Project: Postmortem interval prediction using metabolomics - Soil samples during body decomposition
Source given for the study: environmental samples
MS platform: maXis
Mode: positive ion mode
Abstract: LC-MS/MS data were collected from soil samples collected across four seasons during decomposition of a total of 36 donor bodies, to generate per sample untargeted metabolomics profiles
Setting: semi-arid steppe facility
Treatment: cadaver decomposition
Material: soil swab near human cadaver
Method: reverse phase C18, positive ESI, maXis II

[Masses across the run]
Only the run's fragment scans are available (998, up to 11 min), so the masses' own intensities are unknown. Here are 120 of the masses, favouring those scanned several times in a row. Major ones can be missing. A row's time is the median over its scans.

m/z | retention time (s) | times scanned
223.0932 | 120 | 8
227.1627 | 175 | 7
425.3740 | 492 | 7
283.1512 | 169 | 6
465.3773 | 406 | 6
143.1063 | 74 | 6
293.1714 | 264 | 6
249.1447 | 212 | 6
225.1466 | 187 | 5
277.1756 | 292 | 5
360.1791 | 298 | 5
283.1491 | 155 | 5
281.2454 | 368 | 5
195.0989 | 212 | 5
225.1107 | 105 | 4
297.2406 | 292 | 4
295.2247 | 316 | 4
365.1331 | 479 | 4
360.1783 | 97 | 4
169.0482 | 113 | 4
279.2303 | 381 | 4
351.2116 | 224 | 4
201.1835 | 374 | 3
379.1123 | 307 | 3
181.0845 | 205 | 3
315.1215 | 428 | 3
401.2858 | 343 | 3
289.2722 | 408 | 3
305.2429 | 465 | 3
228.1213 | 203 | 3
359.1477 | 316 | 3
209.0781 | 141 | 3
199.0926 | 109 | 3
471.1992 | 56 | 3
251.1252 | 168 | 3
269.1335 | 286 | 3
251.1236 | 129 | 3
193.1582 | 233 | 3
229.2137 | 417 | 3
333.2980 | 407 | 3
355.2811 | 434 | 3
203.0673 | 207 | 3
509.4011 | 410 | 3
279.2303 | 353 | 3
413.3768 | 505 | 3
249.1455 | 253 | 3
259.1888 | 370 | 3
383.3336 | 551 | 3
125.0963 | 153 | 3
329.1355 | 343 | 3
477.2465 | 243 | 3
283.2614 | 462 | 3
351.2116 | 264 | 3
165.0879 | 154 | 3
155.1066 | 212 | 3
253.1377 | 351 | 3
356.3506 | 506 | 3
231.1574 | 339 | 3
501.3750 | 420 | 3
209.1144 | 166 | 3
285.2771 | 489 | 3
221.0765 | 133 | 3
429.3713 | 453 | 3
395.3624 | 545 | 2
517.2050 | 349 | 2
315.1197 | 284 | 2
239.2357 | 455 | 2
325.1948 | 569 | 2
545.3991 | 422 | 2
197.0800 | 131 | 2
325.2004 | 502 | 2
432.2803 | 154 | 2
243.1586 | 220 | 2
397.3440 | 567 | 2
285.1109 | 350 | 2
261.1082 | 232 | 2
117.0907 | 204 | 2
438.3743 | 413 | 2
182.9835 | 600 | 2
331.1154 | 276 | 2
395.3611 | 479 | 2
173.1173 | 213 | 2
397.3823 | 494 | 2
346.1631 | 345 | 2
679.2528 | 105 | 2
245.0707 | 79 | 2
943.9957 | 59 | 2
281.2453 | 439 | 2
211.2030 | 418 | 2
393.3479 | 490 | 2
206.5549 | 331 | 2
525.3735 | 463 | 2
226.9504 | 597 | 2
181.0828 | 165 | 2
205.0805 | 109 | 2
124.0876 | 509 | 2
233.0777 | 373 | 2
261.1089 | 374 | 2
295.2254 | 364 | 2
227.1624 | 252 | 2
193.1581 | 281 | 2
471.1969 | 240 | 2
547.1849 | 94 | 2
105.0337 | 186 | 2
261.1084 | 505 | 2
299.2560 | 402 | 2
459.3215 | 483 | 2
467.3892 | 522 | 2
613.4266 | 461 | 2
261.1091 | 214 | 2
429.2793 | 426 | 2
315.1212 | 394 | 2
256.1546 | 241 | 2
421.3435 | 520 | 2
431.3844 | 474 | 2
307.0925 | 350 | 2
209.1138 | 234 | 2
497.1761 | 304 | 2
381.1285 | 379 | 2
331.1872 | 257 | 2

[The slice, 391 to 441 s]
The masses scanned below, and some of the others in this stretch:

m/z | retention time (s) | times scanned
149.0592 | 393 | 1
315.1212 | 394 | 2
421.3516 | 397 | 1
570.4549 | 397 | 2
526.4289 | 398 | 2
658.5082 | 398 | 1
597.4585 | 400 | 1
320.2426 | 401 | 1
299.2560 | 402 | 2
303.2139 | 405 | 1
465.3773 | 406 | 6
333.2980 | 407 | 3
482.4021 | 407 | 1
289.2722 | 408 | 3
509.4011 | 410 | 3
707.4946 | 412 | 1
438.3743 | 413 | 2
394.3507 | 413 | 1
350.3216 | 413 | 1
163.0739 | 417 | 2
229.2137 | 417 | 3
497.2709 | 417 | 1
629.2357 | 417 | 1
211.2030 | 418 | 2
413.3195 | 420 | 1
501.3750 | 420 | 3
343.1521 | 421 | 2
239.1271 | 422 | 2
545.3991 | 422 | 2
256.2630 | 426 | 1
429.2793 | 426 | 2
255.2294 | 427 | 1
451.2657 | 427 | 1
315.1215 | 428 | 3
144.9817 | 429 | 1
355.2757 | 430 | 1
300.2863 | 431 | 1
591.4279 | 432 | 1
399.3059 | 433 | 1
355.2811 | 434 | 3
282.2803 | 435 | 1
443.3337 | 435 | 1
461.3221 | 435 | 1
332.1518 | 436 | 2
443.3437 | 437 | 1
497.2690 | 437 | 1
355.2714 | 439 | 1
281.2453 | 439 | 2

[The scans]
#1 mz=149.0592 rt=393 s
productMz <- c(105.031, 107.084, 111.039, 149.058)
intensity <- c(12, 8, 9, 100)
Tentative composition C9H9O2+.

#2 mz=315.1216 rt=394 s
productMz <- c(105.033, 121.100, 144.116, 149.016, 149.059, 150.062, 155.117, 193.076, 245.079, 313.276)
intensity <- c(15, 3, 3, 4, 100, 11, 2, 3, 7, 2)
Likely Diethylene glycol dibenzoate, O=C(OCCOCCOC(=O)c1ccccc1)c1ccccc1 (C18H18O5, [M+H]+). This scan alone may not settle the call. Confidence 0.87.
Chance of each structure for C18H18O5 [M+H]+:
Diethylene glycol dibenzoate, O=C(OCCOCCOC(=O)c1ccccc1)c1ccccc1 0.87
something else 0.13
Peak assignments:
m/z 105.033 C7H5O+ benzoyl
m/z 149.059 C9H9O2+ (piece *CCOC(=O)c1ccccc1)
m/z 245.079 C14H13O4+ loss of C4H6O

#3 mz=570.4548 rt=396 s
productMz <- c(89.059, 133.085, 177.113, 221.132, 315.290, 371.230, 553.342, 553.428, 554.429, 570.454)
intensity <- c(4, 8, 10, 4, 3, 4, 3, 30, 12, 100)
Composition C29H64NO9+; not identified further. Confidence 0.93. Class: Organooxygen compounds. This scan alone may not settle the call.
Peak assignments:
m/z 89.059 C4H9O2+
m/z 133.085 C6H13O3+
m/z 177.113 C8H17O4+
m/z 221.132 C17H17+
m/z 371.230 C16H35O9+ loss of C13H29N
m/z 553.428 C29H61O9+ loss of NH3
m/z 570.454 C29H64NO9+ precursor

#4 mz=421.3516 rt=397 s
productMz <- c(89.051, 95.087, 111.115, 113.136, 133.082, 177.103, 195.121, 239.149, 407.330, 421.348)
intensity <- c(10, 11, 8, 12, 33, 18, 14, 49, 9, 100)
Composition C23H49O6+; not identified further. This scan alone may not settle the call.

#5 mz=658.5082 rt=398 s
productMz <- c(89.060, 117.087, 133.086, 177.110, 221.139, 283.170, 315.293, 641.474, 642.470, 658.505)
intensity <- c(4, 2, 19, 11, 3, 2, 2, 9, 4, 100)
C33H72NO11+; most likely C33H68O11 as [M+NH4]+. No structure assigned. Confidence 0.75.
Chance of each structure for C33H68O11 [M+NH4]+:
C13-Alcohol-10-ethoxylate, CCCCCCCCCCCCCOCCOCCOCCOCCOCCOCCOCCOCCOCCOCCO 0.20
something else 0.80
Peak assignments:
m/z 89.060 C4H9O2+
m/z 133.086 C6H13O3+
m/z 177.110 C8H17O4+
m/z 221.139 C10H21O5+
m/z 283.170 C19H23O2+
m/z 658.505 C33H72NO11+ precursor

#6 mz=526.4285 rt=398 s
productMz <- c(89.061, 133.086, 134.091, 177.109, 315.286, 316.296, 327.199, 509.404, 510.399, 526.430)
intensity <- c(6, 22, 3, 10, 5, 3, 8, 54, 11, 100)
Composition C27H60NO8+; not identified further. Confidence 0.98. Class: Organooxygen compounds.
Peak assignments:
m/z 327.199 C14H31O8+ loss of C13H29N
m/z 509.404 C27H57O8+ loss of NH3
m/z 510.399 C26H56NO8+ loss of CH4
m/z 526.430 C27H60NO8+ precursor

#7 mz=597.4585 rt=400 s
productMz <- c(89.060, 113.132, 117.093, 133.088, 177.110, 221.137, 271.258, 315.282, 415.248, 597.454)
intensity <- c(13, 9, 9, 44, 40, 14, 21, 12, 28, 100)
Tentative composition C31H65O10+. This scan alone may not settle the call. Much of the strong signal is not assigned to this ion.

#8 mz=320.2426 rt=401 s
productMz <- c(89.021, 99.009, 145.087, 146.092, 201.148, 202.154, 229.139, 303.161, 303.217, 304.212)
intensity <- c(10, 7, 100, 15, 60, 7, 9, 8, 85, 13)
C16H34NO5+; most likely C16H30O5 as [M+NH4]+. No structure assigned. Confidence 0.96.
Peak assignments:
m/z 99.009 C4H3O3+
m/z 145.087 C7H13O3+ loss of C9H21NO2
m/z 201.148 C11H21O3+ loss of C5H13NO2
m/z 303.217 C16H31O5+ loss of NH3
m/z 304.212 C15H30NO5+ loss of CH4

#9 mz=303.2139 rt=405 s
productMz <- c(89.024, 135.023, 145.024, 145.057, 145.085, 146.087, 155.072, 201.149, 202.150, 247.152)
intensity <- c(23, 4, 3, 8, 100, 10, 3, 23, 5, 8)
Comes out with scan 8, and the two masses fit one molecule, C16H30O5, as [M+NH4]+ there and [M+H]+ here. The ion is then C16H31O5+.
Chance of each structure for C16H30O5 [M+H]+:
dibutyl 2-butoxybutanedioate, CCCCOC(=O)CC(OCCCC)C(=O)OCCCC 0.50
bis(2-methylpropyl) 2-(2-methylpropoxy)butanedioate, CC(C)COC(=O)CC(OCC(C)C)C(=O)OCC(C)C 0.15
something else 0.35
Peak assignments:
m/z 89.024 C3H5O3+
m/z 145.085 C7H13O3+ loss of C9H18O2
m/z 201.149 C11H21O3+ loss of C5H10O2
m/z 247.152 C12H23O5+ loss of C4H8

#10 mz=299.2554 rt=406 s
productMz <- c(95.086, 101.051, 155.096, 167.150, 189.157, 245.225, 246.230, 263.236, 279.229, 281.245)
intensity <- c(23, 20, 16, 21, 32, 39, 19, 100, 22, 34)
Tentative composition C18H35O3+.

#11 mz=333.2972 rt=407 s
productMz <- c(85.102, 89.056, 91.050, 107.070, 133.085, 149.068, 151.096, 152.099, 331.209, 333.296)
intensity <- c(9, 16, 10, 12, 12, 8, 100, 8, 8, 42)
C19H41O4+; most likely C19H40O4 as [M+H]+. No structure assigned. Confidence 0.94. Class: Organooxygen compounds.
Chance of each structure for C19H40O4 [M+H]+:
2-[2-(2-tridecoxyethoxy)ethoxy]ethanol, CCCCCCCCCCCCCOCCOCCOCCO 0.51
2-[2-[2-(11-methyldodecoxy)ethoxy]ethoxy]ethanol, CC(C)CCCCCCCCCCOCCOCCOCCO 0.05
something else 0.44
Peak assignments:
m/z 85.102 C6H13+
m/z 107.070 C4H11O3+
m/z 151.096 C6H15O4+ loss of C13H26

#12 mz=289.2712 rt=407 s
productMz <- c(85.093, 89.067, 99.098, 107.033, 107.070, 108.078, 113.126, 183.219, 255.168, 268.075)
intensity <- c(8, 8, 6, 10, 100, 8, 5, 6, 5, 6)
C17H37O3+; most likely C17H36O3 as [M+H]+. No structure assigned. This scan alone may not settle the call. Confidence 0.89.
Chance of each structure for C17H36O3 [M+H]+:
2-(2-tridecoxyethoxy)ethanol, CCCCCCCCCCCCCOCCOCCO 0.10
something else 0.90
Peak assignments:
m/z 107.070 C4H11O3+ loss of C13H26

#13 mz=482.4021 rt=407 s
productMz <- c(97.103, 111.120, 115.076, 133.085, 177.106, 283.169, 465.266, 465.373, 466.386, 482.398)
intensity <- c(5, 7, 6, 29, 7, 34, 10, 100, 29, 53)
Precursor loses NH3 to 465.373. Fragments with one fitting formula: 97.103 C7H13+.

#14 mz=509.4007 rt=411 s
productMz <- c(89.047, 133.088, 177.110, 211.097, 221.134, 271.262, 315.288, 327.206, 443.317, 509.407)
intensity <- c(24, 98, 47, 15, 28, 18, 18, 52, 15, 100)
C27H57O8+; most likely C27H56O8 as [M+H]+. No structure assigned. This scan alone may not settle the call. Confidence 0.84.
Chance of each structure for C27H56O8 [M+H]+:
CCCCCCCCCCCCCOCCOCCOCCOCCOCCOCCOCCO 0.22
CC(C)CCCCCCCCCCOCCOCCOCCOCCOCCOCCOCCO 0.09
something else 0.69
Peak assignments:
m/z 211.097 C11H15O4+
m/z 271.262 C17H35O2+
m/z 315.288 C19H39O3+ loss of C8H18O5
m/z 509.407 C27H57O8+ precursor

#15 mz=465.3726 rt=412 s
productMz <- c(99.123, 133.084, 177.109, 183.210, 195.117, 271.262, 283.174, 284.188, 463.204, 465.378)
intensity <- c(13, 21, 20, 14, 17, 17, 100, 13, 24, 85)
Tentative composition C25H53O7+. This scan alone may not settle the call.

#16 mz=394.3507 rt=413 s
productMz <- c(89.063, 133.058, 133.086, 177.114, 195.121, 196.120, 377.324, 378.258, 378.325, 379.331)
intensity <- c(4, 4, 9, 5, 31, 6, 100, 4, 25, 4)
C21H48NO5+; most likely C21H44O5 as [M+NH4]+. No structure assigned. Confidence 0.95. Class: Organooxygen compounds.
Chance of each structure for C21H44O5 [M+NH4]+:
2-[2-[2-(2-tridecoxyethoxy)ethoxy]ethoxy]ethanol, CCCCCCCCCCCCCOCCOCCOCCOCCO 0.24
2-[2-[2-[2-(11-methyldodecoxy)ethoxy]ethoxy]ethoxy]ethanol, CC(C)CCCCCCCCCCOCCOCCOCCOCCO 0.10
CCCCCCCCCC(C)CCOCCOCCOCCOCCO (in silico) 0.03
something else 0.63
Peak assignments:
m/z 195.121 C8H19O5+ loss of C13H29N
m/z 196.120 C7H18NO5+ loss of C14H30
m/z 377.324 C21H45O5+ loss of NH3

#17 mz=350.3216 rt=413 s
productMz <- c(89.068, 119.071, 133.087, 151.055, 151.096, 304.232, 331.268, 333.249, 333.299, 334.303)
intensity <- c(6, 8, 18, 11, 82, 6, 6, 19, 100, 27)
C19H44NO4+; most likely C19H40O4 as [M+NH4]+. No structure assigned. Confidence 0.85. Class: Organooxygen compounds. This scan alone may not settle the call.
Chance of each structure for C19H40O4 [M+NH4]+:
2-[2-(2-tridecoxyethoxy)ethoxy]ethanol, CCCCCCCCCCCCCOCCOCCOCCO 0.40
2-[2-[2-(11-methyldodecoxy)ethoxy]ethoxy]ethanol, CC(C)CCCCCCCCCCOCCOCCOCCO 0.06
something else 0.54
Peak assignments:
m/z 119.071 C5H11O3+
m/z 151.096 C6H15O4+ loss of C13H29N
m/z 333.299 C19H41O4+ loss of NH3

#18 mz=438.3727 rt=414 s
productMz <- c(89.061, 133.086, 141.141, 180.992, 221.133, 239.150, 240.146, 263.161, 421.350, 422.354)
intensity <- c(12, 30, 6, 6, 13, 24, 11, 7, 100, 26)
C23H52NO6+; most likely C23H48O6 as [M+NH4]+. No structure assigned. This scan alone may not settle the call. Confidence 0.71.
Chance of each structure for C23H48O6 [M+NH4]+:
2-[2-[2-[2-(2-tridecoxyethoxy)ethoxy]ethoxy]ethoxy]ethanol, CCCCCCCCCCCCCOCCOCCOCCOCCOCCO 0.09
CC(C)CCCCCCCCCCOCCOCCOCCOCCOCCO 0.03
something else 0.88
Peak assignments:
m/z 239.150 C10H23O6+ loss of C13H29N
m/z 240.146 C9H22NO6+ loss of C14H30
m/z 421.350 C23H49O6+ loss of NH3

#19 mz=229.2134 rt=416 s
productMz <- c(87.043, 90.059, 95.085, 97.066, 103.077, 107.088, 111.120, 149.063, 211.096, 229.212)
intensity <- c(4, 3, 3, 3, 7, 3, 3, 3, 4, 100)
Fragments with one fitting formula: 87.043 C4H7O2+.

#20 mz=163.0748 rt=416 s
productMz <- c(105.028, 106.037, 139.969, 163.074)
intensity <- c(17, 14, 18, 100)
Composition C10H11O2+; not identified further. This scan alone may not settle the call.

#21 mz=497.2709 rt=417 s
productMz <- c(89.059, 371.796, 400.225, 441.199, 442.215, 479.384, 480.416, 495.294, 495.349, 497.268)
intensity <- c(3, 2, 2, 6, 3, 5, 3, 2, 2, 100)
Composition C24H42NaO9+; not identified further. This ion alone may not settle the call.

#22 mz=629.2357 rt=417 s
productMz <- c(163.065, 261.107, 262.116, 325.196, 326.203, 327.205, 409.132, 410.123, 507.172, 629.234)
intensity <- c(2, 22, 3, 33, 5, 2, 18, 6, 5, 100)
Tentative composition C36H37O10+. This ion alone may not settle the call. Confidence 0.53.
Peak assignments:
m/z 325.196 C25H25+
m/z 409.132 C23H21O7+
m/z 629.234 C36H37O10+ precursor

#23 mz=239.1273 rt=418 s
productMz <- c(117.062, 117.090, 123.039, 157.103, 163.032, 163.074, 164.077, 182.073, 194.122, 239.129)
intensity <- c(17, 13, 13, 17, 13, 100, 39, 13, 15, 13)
C13H19O4+; most likely C13H18O4 as [M+H]+. No structure assigned. Confidence 0.73.
Chance of each structure for C13H18O4 [M+H]+:
1-(2-hydroxypropoxy)propan-2-yl benzoate, CC(O)COCC(C)OC(=O)c1ccccc1 0.36
1-(1-hydroxypropan-2-yloxy)propan-2-yl benzoate, CC(CO)OCC(C)OC(=O)c1ccccc1 0.06
something else 0.58
Peak assignments:
m/z 117.090 C6H13O2+ loss of C7H6O2
m/z 157.103 C12H13+
m/z 163.074 C10H11O2+ loss of C3H8O2
m/z 239.129 C13H19O4+ precursor

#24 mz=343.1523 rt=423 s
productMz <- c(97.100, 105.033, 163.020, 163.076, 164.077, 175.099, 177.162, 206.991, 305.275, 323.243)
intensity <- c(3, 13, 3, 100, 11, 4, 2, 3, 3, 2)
Tentatively Di(propylene glycol) dibenzoate, CC(COCC(C)OC(=O)c1ccccc1)OC(=O)c1ccccc1 (C20H22O5, [M+H]+). Confidence 0.60. Class: Benzene and substituted derivatives.
Chance of each structure for C20H22O5 [M+H]+:
Di(propylene glycol) dibenzoate, CC(COCC(C)OC(=O)c1ccccc1)OC(=O)c1ccccc1 0.60
2-(2-benzoyloxypropoxy)propyl benzoate, CC(COC(=O)c1ccccc1)OCC(C)OC(=O)c1ccccc1 0.11
3-(3-benzoyloxypropoxy)propyl benzoate, O=C(OCCCOCCCOC(=O)c1ccccc1)c1ccccc1 0.10
2-(1-benzoyloxypropan-2-yloxy)propyl benzoate, CC(COC(=O)c1ccccc1)OC(C)COC(=O)c1ccccc1 0.09
something else 0.10
Peak assignments:
m/z 105.033 C7H5O+
m/z 163.076 C10H11O2+ loss of C10H12O3

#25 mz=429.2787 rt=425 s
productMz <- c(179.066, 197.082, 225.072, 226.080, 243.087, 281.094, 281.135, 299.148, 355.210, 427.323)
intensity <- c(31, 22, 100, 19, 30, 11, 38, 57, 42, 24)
Tentative composition C23H41O7+. This scan alone may not settle the call. Much of the strong signal is not assigned to this ion.

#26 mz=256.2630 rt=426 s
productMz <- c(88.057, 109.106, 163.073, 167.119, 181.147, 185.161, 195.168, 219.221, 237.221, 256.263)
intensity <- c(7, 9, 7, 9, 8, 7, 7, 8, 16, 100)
Unassigned.

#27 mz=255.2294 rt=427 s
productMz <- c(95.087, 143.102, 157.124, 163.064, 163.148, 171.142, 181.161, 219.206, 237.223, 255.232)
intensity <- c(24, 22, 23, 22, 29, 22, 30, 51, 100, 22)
Tentative composition C16H31O2+. Much of the strong signal is not assigned to this ion.

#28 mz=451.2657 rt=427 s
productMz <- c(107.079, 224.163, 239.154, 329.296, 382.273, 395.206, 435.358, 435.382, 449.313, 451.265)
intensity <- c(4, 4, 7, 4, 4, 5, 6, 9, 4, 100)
Composition C23H40NaO7+; not identified further. This ion alone may not settle the call.

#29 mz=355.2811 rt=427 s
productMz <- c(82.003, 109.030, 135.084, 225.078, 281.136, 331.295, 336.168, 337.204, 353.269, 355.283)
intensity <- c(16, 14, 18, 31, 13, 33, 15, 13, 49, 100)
Tentative composition C19H40NaO4+. This ion alone may not settle the call.

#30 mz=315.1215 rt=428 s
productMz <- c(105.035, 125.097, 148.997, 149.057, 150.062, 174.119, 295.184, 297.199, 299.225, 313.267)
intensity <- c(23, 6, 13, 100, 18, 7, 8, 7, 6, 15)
Composition C18H19O5+; not identified further. This scan alone may not settle the call. Much of the strong signal is not assigned to this ion.

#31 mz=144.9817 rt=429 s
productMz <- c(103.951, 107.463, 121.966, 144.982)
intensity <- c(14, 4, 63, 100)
Composition C5H2N2NaS+; not identified further. This scan alone may not settle the call.

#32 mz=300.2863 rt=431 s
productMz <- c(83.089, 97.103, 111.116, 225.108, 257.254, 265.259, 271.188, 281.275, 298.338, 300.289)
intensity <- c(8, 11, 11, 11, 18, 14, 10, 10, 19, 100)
Tentative composition C18H38NO2+. This scan alone may not settle the call.

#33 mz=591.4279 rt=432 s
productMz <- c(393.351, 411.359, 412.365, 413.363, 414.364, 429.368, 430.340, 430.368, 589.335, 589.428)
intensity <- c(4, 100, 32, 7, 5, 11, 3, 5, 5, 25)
C35H59O7+; most likely C35H58O7 as [M+H]+. No structure assigned. Confidence 0.91.
Chance of each structure for C35H58O7 [M+H]+:
CCC(CCC(C)C1CCC2C3C(=O)C=C4CC(OC5OC(CO)C(O)C(O)C5O)CCC4(C)C3CCC12C)C(C)C 0.47
something else 0.53
Peak assignments:
m/z 393.351 C29H45+ loss of C6H14O7
m/z 411.359 C29H47O+ loss of C6H12O6
m/z 429.368 C29H49O2+ loss of C6H10O5

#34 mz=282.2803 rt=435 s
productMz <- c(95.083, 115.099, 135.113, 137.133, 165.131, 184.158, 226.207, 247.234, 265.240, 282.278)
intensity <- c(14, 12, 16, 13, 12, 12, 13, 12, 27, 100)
Composition C18H36NO+; not identified further. This scan alone may not settle the call.

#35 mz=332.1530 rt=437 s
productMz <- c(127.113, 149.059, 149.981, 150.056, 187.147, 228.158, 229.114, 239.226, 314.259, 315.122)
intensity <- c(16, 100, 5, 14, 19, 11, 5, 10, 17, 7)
Formula candidates: C15H26NO5S+, score 0.15.

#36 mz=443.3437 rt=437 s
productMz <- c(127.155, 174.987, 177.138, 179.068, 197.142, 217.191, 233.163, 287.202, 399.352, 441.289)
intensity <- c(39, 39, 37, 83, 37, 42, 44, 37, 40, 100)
Precursor loses CO2 to 399.352.

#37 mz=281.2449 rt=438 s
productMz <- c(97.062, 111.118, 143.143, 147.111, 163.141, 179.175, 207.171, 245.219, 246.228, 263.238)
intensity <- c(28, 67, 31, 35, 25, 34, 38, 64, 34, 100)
Tentative composition C18H33O2+. Much of the strong signal is not assigned to this ion.

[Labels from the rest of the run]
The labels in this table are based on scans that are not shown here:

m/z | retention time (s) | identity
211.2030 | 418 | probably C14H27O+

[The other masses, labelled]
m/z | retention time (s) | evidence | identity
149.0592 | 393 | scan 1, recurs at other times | tentatively C9H9O2+ (perhaps background, or a peak's tail)
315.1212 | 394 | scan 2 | likely Diethylene glycol dibenzoate, C18H18O5 [M+H]+, usually a lab contaminant
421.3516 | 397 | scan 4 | probably C23H49O6+
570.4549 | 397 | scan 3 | probably C29H64NO9+, in a PEG-type series, so probably a contaminant
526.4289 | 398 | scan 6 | C27H60NO8+, in a PEG-type series, so probably a contaminant
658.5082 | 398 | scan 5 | probably C33H68O11 [M+NH4]+
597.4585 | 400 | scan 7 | tentatively C31H65O10+ (the spectrum may be mixed)
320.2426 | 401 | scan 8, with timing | probably [M+NH4]+ of the molecule that gives 303.2139 (C16H30O5)
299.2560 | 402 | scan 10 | tentatively C18H35O3+
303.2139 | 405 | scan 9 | probably C16H30O5 [M+H]+
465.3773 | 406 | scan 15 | tentatively C25H53O7+
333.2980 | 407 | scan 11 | probably C19H40O4 [M+H]+
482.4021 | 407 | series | probably an ethoxylated polymer, in a series 44.026 Da apart in neutral mass
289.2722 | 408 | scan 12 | probably C17H36O3 [M+H]+
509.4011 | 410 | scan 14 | probably C27H56O8 [M+H]+
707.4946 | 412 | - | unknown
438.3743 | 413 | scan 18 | probably C23H48O6 [M+NH4]+, in a PEG-type series, so probably a contaminant
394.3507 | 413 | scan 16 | probably C21H44O5 [M+NH4]+, in a PEG-type series, so probably a contaminant
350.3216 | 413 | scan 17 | probably C19H40O4 [M+NH4]+
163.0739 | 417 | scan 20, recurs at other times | probably C10H11O2+ (perhaps background, or a peak's tail)
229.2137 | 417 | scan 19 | unknown
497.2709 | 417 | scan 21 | probably C24H42NaO9+
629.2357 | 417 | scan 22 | tentatively C36H37O10+
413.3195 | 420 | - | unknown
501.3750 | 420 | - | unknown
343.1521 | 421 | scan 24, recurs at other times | tentatively Di(propylene glycol) dibenzoate, C20H22O5 [M+H]+, usually a lab contaminant (perhaps background, or a peak's tail)
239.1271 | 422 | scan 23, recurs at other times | probably C13H18O4 [M+H]+ (perhaps background, or a peak's tail)
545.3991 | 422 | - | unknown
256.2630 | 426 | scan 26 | unknown
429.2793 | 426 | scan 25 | tentatively C23H41O7+ (the spectrum may be mixed)
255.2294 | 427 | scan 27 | tentatively C16H31O2+ (the spectrum may be mixed)
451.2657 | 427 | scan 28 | probably C23H40NaO7+
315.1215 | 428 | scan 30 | probably C18H19O5+ (the spectrum may be mixed)
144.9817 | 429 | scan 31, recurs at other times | probably C5H2N2NaS+ (perhaps background, or a peak's tail)
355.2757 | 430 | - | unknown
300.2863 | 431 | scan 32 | tentatively C18H38NO2+
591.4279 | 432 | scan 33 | probably C35H58O7 [M+H]+
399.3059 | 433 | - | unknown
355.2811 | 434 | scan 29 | tentatively C19H40NaO4+
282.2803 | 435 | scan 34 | probably C18H36NO+
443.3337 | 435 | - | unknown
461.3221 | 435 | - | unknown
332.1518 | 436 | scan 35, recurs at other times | unknown (perhaps background, or a peak's tail)
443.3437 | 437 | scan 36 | unknown
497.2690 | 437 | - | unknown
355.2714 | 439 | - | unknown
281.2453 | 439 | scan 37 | tentatively C18H33O2+ (the spectrum may be mixed)

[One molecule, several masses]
- At 405 s, 2 masses probably come from one molecule, C16H30O5: 303.2139 [M+H]+ and 320.2426 [M+NH4]+.